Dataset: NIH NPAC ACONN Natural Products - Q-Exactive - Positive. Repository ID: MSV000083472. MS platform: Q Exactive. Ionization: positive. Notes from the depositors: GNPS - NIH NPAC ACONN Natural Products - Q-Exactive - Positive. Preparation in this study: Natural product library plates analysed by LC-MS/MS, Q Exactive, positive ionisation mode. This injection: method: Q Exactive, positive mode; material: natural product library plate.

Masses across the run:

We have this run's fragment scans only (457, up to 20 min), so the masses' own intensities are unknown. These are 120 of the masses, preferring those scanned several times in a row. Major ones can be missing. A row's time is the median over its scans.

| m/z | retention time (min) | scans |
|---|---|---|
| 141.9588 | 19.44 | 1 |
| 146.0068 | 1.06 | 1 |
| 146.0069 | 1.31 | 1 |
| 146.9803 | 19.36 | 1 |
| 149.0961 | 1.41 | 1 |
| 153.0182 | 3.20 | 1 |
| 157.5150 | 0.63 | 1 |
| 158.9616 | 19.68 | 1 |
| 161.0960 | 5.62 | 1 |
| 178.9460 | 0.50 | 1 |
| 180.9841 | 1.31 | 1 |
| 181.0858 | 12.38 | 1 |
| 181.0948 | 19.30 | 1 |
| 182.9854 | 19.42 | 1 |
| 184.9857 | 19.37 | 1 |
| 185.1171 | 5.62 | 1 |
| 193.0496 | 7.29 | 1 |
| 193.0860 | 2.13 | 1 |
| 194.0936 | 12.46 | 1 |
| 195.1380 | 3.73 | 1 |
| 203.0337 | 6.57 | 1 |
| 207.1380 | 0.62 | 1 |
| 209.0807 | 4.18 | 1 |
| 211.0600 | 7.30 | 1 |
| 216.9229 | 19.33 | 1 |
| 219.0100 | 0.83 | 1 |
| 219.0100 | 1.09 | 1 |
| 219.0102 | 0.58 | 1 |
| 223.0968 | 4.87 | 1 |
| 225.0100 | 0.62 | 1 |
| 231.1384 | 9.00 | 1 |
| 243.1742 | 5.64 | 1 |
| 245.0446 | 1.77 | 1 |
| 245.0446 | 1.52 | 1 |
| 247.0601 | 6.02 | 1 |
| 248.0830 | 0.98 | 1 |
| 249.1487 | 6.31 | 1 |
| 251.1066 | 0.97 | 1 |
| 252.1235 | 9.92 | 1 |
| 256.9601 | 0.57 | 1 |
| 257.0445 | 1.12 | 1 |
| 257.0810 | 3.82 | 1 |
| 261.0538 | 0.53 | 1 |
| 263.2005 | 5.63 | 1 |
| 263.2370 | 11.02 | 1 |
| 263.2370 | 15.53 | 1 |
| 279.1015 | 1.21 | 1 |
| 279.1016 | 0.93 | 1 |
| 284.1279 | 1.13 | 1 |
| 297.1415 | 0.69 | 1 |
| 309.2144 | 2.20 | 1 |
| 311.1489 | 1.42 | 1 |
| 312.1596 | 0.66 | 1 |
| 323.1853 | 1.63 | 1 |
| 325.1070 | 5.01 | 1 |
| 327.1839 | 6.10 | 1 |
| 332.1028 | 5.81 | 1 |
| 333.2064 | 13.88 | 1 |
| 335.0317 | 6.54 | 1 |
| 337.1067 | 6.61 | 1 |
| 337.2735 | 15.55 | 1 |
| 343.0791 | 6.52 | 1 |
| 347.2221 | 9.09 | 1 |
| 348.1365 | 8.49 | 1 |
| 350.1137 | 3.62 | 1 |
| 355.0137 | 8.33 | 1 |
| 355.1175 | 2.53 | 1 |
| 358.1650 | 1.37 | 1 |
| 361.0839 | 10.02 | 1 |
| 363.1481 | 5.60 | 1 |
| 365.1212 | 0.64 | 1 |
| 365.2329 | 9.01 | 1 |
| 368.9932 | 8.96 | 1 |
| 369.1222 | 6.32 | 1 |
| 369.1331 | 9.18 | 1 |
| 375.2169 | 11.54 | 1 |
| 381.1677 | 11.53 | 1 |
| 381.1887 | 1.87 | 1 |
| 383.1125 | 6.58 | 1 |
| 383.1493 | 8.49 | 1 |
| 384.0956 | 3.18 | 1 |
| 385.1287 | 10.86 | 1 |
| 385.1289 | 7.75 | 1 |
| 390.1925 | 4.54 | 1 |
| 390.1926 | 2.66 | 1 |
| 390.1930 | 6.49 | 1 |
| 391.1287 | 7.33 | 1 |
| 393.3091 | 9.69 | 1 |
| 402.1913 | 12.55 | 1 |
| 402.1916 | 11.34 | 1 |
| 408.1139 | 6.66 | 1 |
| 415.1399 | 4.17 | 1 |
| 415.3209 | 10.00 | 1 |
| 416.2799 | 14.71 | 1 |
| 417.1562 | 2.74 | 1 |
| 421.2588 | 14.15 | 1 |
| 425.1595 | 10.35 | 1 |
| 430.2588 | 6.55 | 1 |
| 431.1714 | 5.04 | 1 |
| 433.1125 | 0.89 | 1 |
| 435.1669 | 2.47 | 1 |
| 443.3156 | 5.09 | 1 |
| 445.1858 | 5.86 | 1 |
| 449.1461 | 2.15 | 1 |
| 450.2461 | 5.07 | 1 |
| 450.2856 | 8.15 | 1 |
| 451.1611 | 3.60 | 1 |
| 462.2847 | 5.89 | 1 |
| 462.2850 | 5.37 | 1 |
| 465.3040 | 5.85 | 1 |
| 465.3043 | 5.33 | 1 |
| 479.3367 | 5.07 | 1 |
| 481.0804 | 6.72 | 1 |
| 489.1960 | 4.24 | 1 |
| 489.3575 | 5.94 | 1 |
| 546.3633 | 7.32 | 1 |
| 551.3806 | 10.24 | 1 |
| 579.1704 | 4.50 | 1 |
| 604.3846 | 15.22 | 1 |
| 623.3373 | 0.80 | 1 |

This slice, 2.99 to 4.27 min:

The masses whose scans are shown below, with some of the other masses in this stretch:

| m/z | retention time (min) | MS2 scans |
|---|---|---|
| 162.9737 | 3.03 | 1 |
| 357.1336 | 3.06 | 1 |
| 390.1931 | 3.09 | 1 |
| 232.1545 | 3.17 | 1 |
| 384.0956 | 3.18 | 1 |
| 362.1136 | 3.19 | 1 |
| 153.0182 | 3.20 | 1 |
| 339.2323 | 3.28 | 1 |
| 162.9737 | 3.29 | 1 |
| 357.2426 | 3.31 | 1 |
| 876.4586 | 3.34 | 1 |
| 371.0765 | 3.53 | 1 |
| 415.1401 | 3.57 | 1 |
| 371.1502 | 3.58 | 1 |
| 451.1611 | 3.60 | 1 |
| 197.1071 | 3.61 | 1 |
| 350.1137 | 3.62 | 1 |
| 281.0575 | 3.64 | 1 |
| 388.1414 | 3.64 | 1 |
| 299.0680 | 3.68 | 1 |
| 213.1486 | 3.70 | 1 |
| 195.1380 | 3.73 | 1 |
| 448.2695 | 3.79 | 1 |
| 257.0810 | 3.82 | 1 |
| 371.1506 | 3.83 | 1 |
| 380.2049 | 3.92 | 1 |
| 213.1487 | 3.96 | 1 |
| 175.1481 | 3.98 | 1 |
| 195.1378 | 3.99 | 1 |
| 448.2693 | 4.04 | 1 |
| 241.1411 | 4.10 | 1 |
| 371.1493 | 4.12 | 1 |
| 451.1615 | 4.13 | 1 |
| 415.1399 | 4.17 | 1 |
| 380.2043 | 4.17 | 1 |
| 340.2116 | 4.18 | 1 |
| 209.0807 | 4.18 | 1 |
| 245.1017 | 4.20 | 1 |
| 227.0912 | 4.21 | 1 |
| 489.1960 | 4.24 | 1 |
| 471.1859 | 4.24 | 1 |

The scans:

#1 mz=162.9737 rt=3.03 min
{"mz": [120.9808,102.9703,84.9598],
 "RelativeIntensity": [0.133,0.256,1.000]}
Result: Likely inorganic or metal-containing ion.

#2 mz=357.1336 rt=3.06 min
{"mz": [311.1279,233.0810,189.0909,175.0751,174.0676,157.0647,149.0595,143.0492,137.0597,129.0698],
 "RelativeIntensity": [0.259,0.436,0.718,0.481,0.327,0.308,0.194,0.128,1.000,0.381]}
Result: Composition C20H21O6+; not identified further.
Peak assignments: 129.0698 C10H9+; 137.0597 C8H9O2+; 143.0492 C10H7O+; 149.0595 C9H9O2+; 157.0647 C11H9O+; 174.0676 C11H10O2+•; 175.0751 C11H11O2+; 189.0909 C12H13O2+; 233.0810 C13H13O4+; 311.1279 C19H19O4+ (CH2O2 lost)

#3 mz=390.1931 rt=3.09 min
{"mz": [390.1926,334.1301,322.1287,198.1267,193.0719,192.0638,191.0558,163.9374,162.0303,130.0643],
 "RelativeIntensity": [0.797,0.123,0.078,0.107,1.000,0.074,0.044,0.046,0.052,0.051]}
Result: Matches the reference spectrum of Roquefortine C. Formula C22H23N5O2, ion [M+H]+, structure C=CC(C)(C)C12CC3C(=O)NC(=Cc4cnc[nH]4)C(=O)N3C1Nc1ccccc12.
Peak assignments: 130.0643 C9H8N+; 162.0303 C7H4N3O2+; 191.0558 C8H7N4O2+; 193.0719 C8H9N4O2+; 198.1267 C14H16N+; 322.1287 C17H16N5O2+ (*C12CC3C(=O)NC(=Cc4cnc[nH]4)C(=O)N3C1Nc1ccccc12); 334.1301 C18H16N5O2+ (C4H8 lost); 390.1926 C22H24N5O2+ (precursor)

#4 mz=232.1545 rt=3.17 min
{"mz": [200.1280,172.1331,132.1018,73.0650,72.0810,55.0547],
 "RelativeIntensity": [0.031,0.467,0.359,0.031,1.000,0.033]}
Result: [M+H]+, C11H21NO4, COC(=O)C(NC(=O)C(O)C(C)C)C(C)C, methyl 2-[(2-hydroxy-3-methylbutanoyl)amino]-3-methylbutanoate [IIN-based: Match] [level 2].
Peak assignments: 55.0547 C4H7+; 72.0810 C4H10N+ valine immonium; 73.0650 C4H9O+ (*C(O)C(C)C); 132.1018 C6H14NO2+ (*NC(C(=O)OC)C(C)C); 172.1331 C9H18NO2+ (*C(NC(=O)C(O)C(C)C)C(C)C); 200.1280 C10H18NO3+ (CH4O lost)

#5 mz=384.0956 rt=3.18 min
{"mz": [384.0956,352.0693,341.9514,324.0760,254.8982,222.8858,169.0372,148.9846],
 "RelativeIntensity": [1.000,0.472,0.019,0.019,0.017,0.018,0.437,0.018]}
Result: Ion formula probably C20H15N3NaO4+.
Peak assignments: 169.0372 C8H6N2NaO+; 352.0693 C19H11N3NaO3+ (CH4O lost); 384.0956 C20H15N3NaO4+ (precursor)

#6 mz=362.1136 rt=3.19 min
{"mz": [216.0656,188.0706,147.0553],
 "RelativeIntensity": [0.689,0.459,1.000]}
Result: Ion formula probably C20H16N3O4+.
Peak assignments: 147.0553 C8H7N2O+; 188.0706 C11H10NO2+; 216.0656 C12H10NO3+

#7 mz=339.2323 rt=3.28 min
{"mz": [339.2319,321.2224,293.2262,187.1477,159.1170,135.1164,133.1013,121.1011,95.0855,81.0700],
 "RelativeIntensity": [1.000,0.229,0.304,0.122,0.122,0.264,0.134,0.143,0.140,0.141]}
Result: Composition C23H31O2+; not identified further. Class: Steroids and steroid derivatives.
Peak assignments: 81.0700 C6H9+; 95.0855 C7H11+; 121.1011 C9H13+; 133.1013 C10H13+; 135.1164 C10H15+; 159.1170 C12H15+; 187.1477 C14H19+; 293.2262 C22H29+ (CH2O2 lost); 321.2224 C23H29O+ (H2O lost); 339.2319 C23H31O2+ (precursor)

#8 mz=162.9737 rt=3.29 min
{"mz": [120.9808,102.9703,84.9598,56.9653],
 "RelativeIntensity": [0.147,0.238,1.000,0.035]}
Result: Likely inorganic or metal-containing ion.

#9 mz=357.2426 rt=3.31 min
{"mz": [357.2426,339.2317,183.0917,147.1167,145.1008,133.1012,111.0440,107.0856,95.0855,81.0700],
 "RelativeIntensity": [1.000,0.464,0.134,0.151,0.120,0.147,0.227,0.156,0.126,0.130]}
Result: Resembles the [M+H]+ spectrum of 9-acetyl-17-hydroxy-10,14-dimethyl-20-oxahexacyclo[11.9.0.0<2,10>.0<4,9>.0<14, 19>.0<19,21>]docosane (CC(=O)C12CCCCC1CC1C3CC4OC45CC(O)CCC5(C)C3CCC12C, m/z 387.2894); the precursor differs by -C2H6. Likely C23H32O3, observed as [M+H]+. Treat the relationship as a lead only.
Peak assignments: 81.0700 C6H9+; 95.0855 C7H11+; 107.0856 C8H11+; 133.1012 C10H13+; 145.1008 C11H13+; 147.1167 C11H15+; 339.2317 C23H31O2+ (H2O lost); 357.2426 C23H33O3+ (precursor)

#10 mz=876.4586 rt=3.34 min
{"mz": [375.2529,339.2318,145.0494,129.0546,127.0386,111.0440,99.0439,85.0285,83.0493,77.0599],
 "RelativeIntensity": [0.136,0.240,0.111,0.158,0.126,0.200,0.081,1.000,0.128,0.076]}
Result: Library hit: Thevetin B; C42H66O18; [M+NH4]+; COC1C(O)C(OC2CCC3(C)C(CCC4C3CCC3(C)C(C5=CC(=O)OC5)CCC43O)C2)OC(C)C1OC1OC(COC2OC(CO)C(O)C(O)C2O)C(O)C(O)C1O. A positional isomer or stereoisomer could give the same spectrum.
Peak assignments: 77.0599 C3H9O2+; 83.0493 C5H7O+; 85.0285 C4H5O2+; 99.0439 C5H7O2+; 111.0440 C6H7O2+; 127.0386 C6H7O3+; 129.0546 C6H9O3+; 145.0494 C6H9O4+; 339.2318 C23H31O2+; 375.2529 C23H35O4+

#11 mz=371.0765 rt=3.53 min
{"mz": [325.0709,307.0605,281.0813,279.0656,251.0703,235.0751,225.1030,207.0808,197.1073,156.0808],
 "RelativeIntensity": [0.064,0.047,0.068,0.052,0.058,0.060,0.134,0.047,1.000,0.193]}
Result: Ion formula probably C19H15O8+. This ion alone may not settle the call. Much of the strong signal is not assigned to this ion.

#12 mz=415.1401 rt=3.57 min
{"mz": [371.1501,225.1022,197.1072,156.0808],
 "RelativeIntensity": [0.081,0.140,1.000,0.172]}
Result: Composition C23H19N4O4+; not identified further. Class: Carboxylic acids and derivatives.
Peak assignments: 156.0808 C11H10N+; 197.1072 C13H13N2+; 225.1022 C14H13N2O+; 371.1501 C22H19N4O2+ (CO2 lost)

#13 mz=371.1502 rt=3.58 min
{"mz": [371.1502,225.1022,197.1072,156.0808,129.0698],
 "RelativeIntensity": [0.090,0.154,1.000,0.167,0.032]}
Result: Composition C22H19N4O2+; not identified further.
Peak assignments: 156.0808 C11H10N+; 197.1072 C13H13N2+; 225.1022 C14H13N2O+; 371.1502 C22H19N4O2+ (precursor)

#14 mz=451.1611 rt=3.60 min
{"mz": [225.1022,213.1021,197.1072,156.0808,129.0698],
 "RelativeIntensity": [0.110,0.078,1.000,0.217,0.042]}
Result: Level 3: C23H22N4O6 | [M+H]+ | CC1(C)C(=O)N2c3ccccc3C(O)(CC(C(=O)O)n3cnc4ccccc4c3=O)C2N1O or isomer.
Peak assignments: 129.0698 C10H9+; 156.0808 C11H10N+; 197.1072 C13H13N2+; 213.1021 C13H13N2O+; 225.1022 C14H13N2O+

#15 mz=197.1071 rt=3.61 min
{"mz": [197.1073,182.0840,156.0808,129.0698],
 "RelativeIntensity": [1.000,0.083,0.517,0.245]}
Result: Composition C13H13N2+; not identified further.
Peak assignments: 129.0698 C10H9+ (C3H4N2 lost); 156.0808 C11H10N+ (C2H3N lost); 182.0840 C12H10N2+•; 197.1073 C13H13N2+ (precursor)

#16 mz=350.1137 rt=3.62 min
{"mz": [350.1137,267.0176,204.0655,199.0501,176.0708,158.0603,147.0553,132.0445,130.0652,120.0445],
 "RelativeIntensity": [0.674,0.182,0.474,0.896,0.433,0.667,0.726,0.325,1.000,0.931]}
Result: C19H16N3O4+; most likely C19H15N3O4 as [M+H]+. No structure assigned.
Peak assignments: 120.0445 C7H6NO+; 130.0652 C9H8N+; 132.0445 C8H6NO+; 147.0553 C8H7N2O+; 158.0603 C10H8NO+; 176.0708 C10H10NO2+; 199.0501 C11H7N2O2+; 204.0655 C11H10NO3+; 350.1137 C19H16N3O4+ (precursor)

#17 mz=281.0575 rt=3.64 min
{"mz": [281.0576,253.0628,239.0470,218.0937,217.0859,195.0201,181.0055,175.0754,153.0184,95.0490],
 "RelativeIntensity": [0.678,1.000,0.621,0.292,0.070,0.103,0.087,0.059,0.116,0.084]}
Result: Ion formula probably C14H14ClO4+.
Peak assignments: 95.0490 C6H7O+; 153.0184 C7H5O4+; 175.0754 C11H11O2+; 181.0055 C9H6ClO2+; 195.0201 C10H8ClO2+ (C4H6O2 lost); 217.0859 C13H13O3+ (CHClO lost); 218.0937 C13H14O3+•; 239.0470 C12H12ClO3+ (C2H2O lost); 253.0628 C13H14ClO3+ (CO lost); 281.0576 C14H14ClO4+ (precursor)

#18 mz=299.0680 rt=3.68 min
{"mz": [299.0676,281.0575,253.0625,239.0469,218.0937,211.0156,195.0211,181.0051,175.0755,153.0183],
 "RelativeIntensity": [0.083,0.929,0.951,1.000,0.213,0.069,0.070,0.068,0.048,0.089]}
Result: Ion formula probably C14H16ClO5+.
Peak assignments: 153.0183 C7H5O4+; 175.0755 C11H11O2+; 181.0051 C9H6ClO2+; 195.0211 C10H8ClO2+; 211.0156 C10H8ClO3+ (C4H8O2 lost); 218.0937 C13H14O3+•; 239.0469 C12H12ClO3+ (C2H4O2 lost); 253.0625 C13H14ClO3+ (CH2O2 lost); 281.0575 C14H14ClO4+ (H2O lost); 299.0676 C14H16ClO5+ (precursor)
Ranked candidates for C14H15ClO5 [M+H]+: Penicilazaphilone D, CC(=O)C=CC1=CC2=C(Cl)C(=O)C(C)(O)C(O)C2CO1 0.13; O=C(O)CC1(c2c(O)c(Cl)cc3c2OCCCO3)CC1 0.03; something else 0.84

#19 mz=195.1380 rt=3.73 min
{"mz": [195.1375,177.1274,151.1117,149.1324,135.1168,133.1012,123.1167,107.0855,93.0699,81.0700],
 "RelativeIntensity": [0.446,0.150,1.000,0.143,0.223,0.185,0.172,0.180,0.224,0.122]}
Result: Composition C12H19O2+; not identified further.
Peak assignments: 81.0700 C6H9+; 93.0699 C7H9+; 107.0855 C8H11+ (C4H8O2 lost); 123.1167 C9H15+ (C3H4O2 lost); 133.1012 C10H13+ (C2H6O2 lost); 135.1168 C10H15+ (C2H4O2 lost); 149.1324 C11H17+ (CH2O2 lost); 151.1117 C10H15O+ (C2H4O lost); 177.1274 C12H17O+ (H2O lost); 195.1375 C12H19O2+ (precursor)

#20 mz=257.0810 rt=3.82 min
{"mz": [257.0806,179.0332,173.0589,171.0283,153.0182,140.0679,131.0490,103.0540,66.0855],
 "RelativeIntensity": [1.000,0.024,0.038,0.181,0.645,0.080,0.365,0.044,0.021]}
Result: Putatively Pinocembrin (C15H12O4, [M+H]+): O=C1CC(c2ccccc2)Oc2cc(O)cc(O)c21.
Peak assignments: 103.0540 C8H7+; 131.0490 C9H7O+; 153.0182 C7H5O4+; 173.0589 C11H9O2+ (C4H4O2 lost); 179.0332 C9H7O4+ (*C1CC(=O)c2c(O)cc(O)cc2O1); 257.0806 C15H13O4+ (precursor)

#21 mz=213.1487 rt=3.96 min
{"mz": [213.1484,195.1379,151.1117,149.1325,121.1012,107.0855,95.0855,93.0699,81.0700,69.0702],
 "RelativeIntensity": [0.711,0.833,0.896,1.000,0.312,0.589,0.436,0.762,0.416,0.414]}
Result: Composition C12H21O3+; not identified further.
Peak assignments: 69.0702 C5H9+; 81.0700 C6H9+; 93.0699 C7H9+; 95.0855 C7H11+; 107.0855 C8H11+; 121.1012 C9H13+ (C3H8O3 lost); 149.1325 C11H17+ (CH2O2 + H2O lost); 151.1117 C10H15O+ (C2H6O2 lost); 195.1379 C12H19O2+ (H2O lost); 213.1484 C12H21O3+ (precursor)

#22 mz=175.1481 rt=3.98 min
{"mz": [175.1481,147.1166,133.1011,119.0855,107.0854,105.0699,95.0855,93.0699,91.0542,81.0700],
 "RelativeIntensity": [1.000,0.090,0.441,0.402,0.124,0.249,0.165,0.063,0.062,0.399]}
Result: Composition C13H19+; not identified further.
Peak assignments: 81.0700 C6H9+ (C7H10 lost); 91.0542 C7H7+ (C6H12 lost); 93.0699 C7H9+ (C6H10 lost); 95.0855 C7H11+ (C6H8 lost); 105.0699 C8H9+ (C5H10 lost); 107.0854 C8H11+ (C5H8 lost); 119.0855 C9H11+ (C4H8 lost); 133.1011 C10H13+ (C3H6 lost); 147.1166 C11H15+ (C2H4 lost); 175.1481 C13H19+ (precursor)

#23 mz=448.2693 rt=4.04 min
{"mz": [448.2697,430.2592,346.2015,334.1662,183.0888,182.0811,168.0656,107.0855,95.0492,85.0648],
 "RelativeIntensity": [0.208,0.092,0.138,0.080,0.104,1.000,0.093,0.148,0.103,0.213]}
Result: C25H38NO6+; most likely C25H37NO6 as [M+H]+. No structure assigned.
Peak assignments: 85.0648 C5H9O+; 95.0492 C6H7O+; 107.0855 C8H11+; 168.0656 C8H10NO3+; 182.0811 C9H12NO3+; 183.0888 C9H13NO3+•; 346.2015 C20H28NO4+; 430.2592 C25H36NO5+ (H2O lost); 448.2697 C25H38NO6+ (precursor)

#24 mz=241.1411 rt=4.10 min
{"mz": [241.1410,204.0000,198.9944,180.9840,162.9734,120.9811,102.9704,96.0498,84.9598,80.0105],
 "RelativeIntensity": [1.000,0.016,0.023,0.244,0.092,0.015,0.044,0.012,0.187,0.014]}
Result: Likely inorganic or metal-containing ion.

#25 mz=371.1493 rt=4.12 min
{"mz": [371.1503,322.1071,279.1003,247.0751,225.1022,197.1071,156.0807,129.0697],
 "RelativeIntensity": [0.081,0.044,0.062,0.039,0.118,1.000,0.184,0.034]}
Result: Composition C22H19N4O2+; not identified further.
Peak assignments: 156.0807 C11H10N+; 197.1071 C13H13N2+; 225.1022 C14H13N2O+; 371.1503 C22H19N4O2+ (precursor)

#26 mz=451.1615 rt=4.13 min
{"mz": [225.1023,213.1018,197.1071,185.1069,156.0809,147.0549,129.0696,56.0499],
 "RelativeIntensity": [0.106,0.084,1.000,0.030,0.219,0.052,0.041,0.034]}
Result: Level 3: C23H22N4O6 | [M+H]+ | C12N(C(=O)C(C)(C)N1O)c1ccccc1C2(O)CC(C(=O)O)n1cnc2ccccc2c1=O or isomer.
Peak assignments: 56.0499 C3H6N+; 129.0696 C10H9+; 147.0549 C8H7N2O+; 156.0809 C11H10N+; 185.1069 C12H13N2+; 197.1071 C13H13N2+; 213.1018 C13H13N2O+; 225.1023 C14H13N2O+

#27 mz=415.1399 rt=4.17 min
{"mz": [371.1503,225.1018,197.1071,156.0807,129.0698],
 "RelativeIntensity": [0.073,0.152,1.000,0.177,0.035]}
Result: Elutes with scan 26, and together they fit one molecule, C23H22N4O6, as [M+H]+ there and [M+H-2H2O]+ here. The ion is then C23H19N4O4+.
Peak assignments: 156.0807 C11H10N+; 197.1071 C13H13N2+; 225.1018 C14H13N2O+; 371.1503 C22H19N4O2+ (CO2 lost)

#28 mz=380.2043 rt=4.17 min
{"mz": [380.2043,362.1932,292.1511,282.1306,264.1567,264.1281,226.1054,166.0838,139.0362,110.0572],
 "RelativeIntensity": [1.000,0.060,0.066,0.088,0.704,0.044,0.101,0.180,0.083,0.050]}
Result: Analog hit: 3-hydroxy-6-[[(E)-3-hydroxy-2,4-dimethylhept-4-enoyl]amino]-2,4-dimethyl-5-oxohexanoic acid | CCC=C(C)C(O)C(C)C(=O)NCC(=O)C(C)C(O)C(C)C(=O)O | [M+Na]+ | delta +14.0157 | +CH2. Ion C18H31NNaO6+, neutral C18H31NO6. The scaffold is a hypothesis.
Peak assignments: 110.0572 C4H9NNaO+; 139.0362 C5H8NaO3+; 166.0838 C7H13NNaO2+; 226.1054 C9H17NNaO4+; 264.1567 C13H23NNaO3+; 282.1306 C12H21NNaO5+ (C6H10O lost); 292.1511 C14H23NNaO4+ (C4H8O2 lost); 362.1932 C18H29NNaO5+ (H2O lost); 380.2043 C18H31NNaO6+ (precursor)

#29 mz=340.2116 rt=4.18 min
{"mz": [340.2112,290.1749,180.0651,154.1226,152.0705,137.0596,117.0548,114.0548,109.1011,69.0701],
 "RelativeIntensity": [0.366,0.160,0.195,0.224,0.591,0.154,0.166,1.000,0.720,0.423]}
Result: Composition C18H30NO5+; not identified further.
Peak assignments: 69.0701 C5H9+; 109.1011 C8H13+; 114.0548 C5H8NO2+; 117.0548 C5H9O3+; 137.0596 C8H9O2+; 152.0705 C8H10NO2+; 154.1226 C9H16NO+; 180.0651 C9H10NO3+; 290.1749 C17H24NO3+; 340.2112 C18H30NO5+ (precursor)

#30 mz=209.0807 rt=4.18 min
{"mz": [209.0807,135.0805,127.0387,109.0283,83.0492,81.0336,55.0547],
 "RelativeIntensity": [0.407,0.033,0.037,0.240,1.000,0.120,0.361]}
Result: Composition C11H13O4+; not identified further.
Peak assignments: 55.0547 C4H7+; 81.0336 C5H5O+; 83.0492 C5H7O+; 109.0283 C6H5O2+; 209.0807 C11H13O4+ (precursor)

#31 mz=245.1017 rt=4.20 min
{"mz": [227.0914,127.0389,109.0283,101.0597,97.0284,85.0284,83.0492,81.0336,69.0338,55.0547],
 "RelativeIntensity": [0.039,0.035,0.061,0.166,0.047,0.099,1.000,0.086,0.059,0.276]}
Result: Level 3: related to the [M+H]+ ion of 2-methyl-3-[(2S,3R,4S,5S,6R)-3,4,5-trihydroxy-6-(hydroxymethyl)oxan-2-yl]oxypyran-4-one, Cc1occc(=O)c1OC1OC(CO)C(O)C(O)C1O, with -CO2 (-43.9898 Da). That gives C11H16O6 ([M+H]+). Likely change: a carboxyl group missing. Treat the relationship as a lead only.
Peak assignments: 69.0338 C4H5O+; 81.0336 C5H5O+; 83.0492 C5H7O+; 85.0284 C4H5O2+; 97.0284 C5H5O2+; 101.0597 C5H9O2+; 109.0283 C6H5O2+; 127.0389 C6H7O3+

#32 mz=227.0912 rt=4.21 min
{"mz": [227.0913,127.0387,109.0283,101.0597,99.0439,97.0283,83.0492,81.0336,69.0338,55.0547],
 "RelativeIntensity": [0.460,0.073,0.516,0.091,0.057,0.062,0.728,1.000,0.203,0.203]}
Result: Appears at about the same time as scan 31, and together they fit one molecule, C11H16O6, as [M+H]+ there and [M+H-H2O]+ here. The ion is then C11H15O5+.
Peak assignments: 55.0547 C4H7+; 69.0338 C4H5O+; 81.0336 C5H5O+; 83.0492 C5H7O+; 97.0283 C5H5O2+; 99.0439 C5H7O2+; 101.0597 C5H9O2+; 109.0283 C6H5O2+; 127.0387 C6H7O3+; 227.0913 C11H15O5+ (precursor)

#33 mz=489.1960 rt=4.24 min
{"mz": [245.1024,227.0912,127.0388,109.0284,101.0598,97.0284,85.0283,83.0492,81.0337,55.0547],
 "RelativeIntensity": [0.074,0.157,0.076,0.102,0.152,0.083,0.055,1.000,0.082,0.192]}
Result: Elutes with scan 31, and together they fit one molecule, C11H16O6, as [M+H]+ there and [2M+H]+ here. The ion is then C22H33O12+.
Peak assignments: 55.0547 C4H7+; 81.0337 C5H5O+; 83.0492 C5H7O+; 85.0283 C4H5O2+; 97.0284 C5H5O2+; 101.0598 C5H9O2+; 109.0284 C6H5O2+; 127.0388 C6H7O3+; 227.0912 C11H15O5+; 245.1024 C11H17O6+

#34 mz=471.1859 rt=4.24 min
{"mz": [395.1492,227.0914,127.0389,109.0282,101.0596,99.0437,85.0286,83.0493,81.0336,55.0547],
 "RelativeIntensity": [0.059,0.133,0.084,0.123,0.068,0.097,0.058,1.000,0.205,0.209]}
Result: Composition C22H31O11+; not identified further.
Peak assignments: 55.0547 C4H7+; 81.0336 C5H5O+; 83.0493 C5H7O+; 85.0286 C4H5O2+; 99.0437 C5H7O2+; 101.0596 C5H9O2+; 109.0282 C6H5O2+; 127.0389 C6H7O3+; 227.0914 C11H15O5+

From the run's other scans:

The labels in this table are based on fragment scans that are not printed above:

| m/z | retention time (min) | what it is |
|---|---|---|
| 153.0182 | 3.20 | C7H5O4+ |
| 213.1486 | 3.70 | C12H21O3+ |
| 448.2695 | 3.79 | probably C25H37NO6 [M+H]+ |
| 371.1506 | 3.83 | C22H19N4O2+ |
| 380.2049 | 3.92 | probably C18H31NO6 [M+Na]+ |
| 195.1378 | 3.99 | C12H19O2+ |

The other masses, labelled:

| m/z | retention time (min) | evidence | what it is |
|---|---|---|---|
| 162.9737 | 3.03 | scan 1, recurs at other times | probably an inorganic or metal-containing ion (perhaps background, or a peak's tail) |
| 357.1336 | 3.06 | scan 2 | C20H21O6+ |
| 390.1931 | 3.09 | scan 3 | putatively Roquefortine C, C22H23N5O2 [M+H]+ |
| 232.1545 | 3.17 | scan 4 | putatively methyl 2-[(2-hydroxy-3-methylbutanoyl)amino]-3-methylbutanoate [IIN-based: Match], C11H21NO4 [M+H]+ |
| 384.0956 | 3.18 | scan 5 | tentatively C20H15N3NaO4+ |
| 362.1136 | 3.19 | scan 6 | tentatively C20H16N3O4+ |
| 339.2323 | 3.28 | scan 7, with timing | probably [M+H-H2O]+ of the molecule that gives 357.2426 (C23H32O3) |
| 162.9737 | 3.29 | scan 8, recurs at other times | probably an inorganic or metal-containing ion (perhaps background, or a peak's tail) |
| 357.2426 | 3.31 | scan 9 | probably C23H32O3 [M+H]+ |
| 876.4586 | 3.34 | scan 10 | putatively Thevetin B or an isomer, C42H66O18 [M+NH4]+ |
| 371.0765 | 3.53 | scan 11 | tentatively C19H15O8+ (the spectrum may be mixed) |
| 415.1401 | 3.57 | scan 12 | C23H19N4O4+ |
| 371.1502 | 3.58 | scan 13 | C22H19N4O2+ |
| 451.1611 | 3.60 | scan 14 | tentatively CC1(C)C(=O)N2c3ccccc3C(O)(CC(C(=O)O)n3cnc4ccccc4c3=O)C2N1O or an isomer, C23H22N4O6 [M+H]+ |
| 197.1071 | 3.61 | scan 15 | C13H13N2+ |
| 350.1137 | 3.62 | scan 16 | probably C19H15N3O4 [M+H]+ |
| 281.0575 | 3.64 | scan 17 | tentatively C14H14ClO4+ |
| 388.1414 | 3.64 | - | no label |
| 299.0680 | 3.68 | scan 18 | tentatively C14H16ClO5+ |
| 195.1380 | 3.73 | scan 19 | C12H19O2+ |
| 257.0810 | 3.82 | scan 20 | putatively Pinocembrin, C15H12O4 [M+H]+ |
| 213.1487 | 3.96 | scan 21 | C12H21O3+ |
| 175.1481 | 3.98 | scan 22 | C13H19+ |
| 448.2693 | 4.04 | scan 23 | probably C25H37NO6 [M+H]+ |
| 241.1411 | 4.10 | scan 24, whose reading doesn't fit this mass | no label |
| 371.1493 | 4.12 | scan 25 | C22H19N4O2+ |
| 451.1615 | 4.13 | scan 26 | tentatively CC1(C)C(=O)N2c3ccccc3C(O)(CC(C(=O)O)n3cnc4ccccc4c3=O)C2N1O or an isomer, C23H22N4O6 [M+H]+ |
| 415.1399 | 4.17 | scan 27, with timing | probably [M+H-2H2O]+ of the molecule that gives 451.1615 (C23H22N4O6) |
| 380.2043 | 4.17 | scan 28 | probably C18H31NO6 [M+Na]+ |
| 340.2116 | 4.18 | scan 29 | C18H30NO5+ |
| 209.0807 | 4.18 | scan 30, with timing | probably [M+H-2H2O]+ of the molecule that gives 245.1017 (C11H16O6) |
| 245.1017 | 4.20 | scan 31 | probably C11H16O6 [M+H]+ |
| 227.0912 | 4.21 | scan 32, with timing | probably [M+H-H2O]+ of the molecule that gives 245.1017 (C11H16O6) |
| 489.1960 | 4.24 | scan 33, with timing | probably [2M+H]+ of the molecule that gives 245.1017 (C11H16O6) |
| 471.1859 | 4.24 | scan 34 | C22H31O11+ |

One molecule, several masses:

- At 3.31 min, 2 masses probably come from one molecule, C23H32O3: 357.2426 [M+H]+ and 339.2323 [M+H-H2O]+.
- At 4.13 min, 2 masses probably come from one molecule, tentatively CC1(C)C(=O)N2c3ccccc3C(O)(CC(C(=O)O)n3cnc4ccccc4c3=O)C2N1O or an isomer (C23H22N4O6): 451.1615 [M+H]+ and 415.1399 [M+H-2H2O]+.
- At 4.20 min, 4 masses probably come from one molecule, C11H16O6: 245.1017 [M+H]+, 227.0912 [M+H-H2O]+, 209.0807 [M+H-2H2O]+ and 489.1960 [2M+H]+.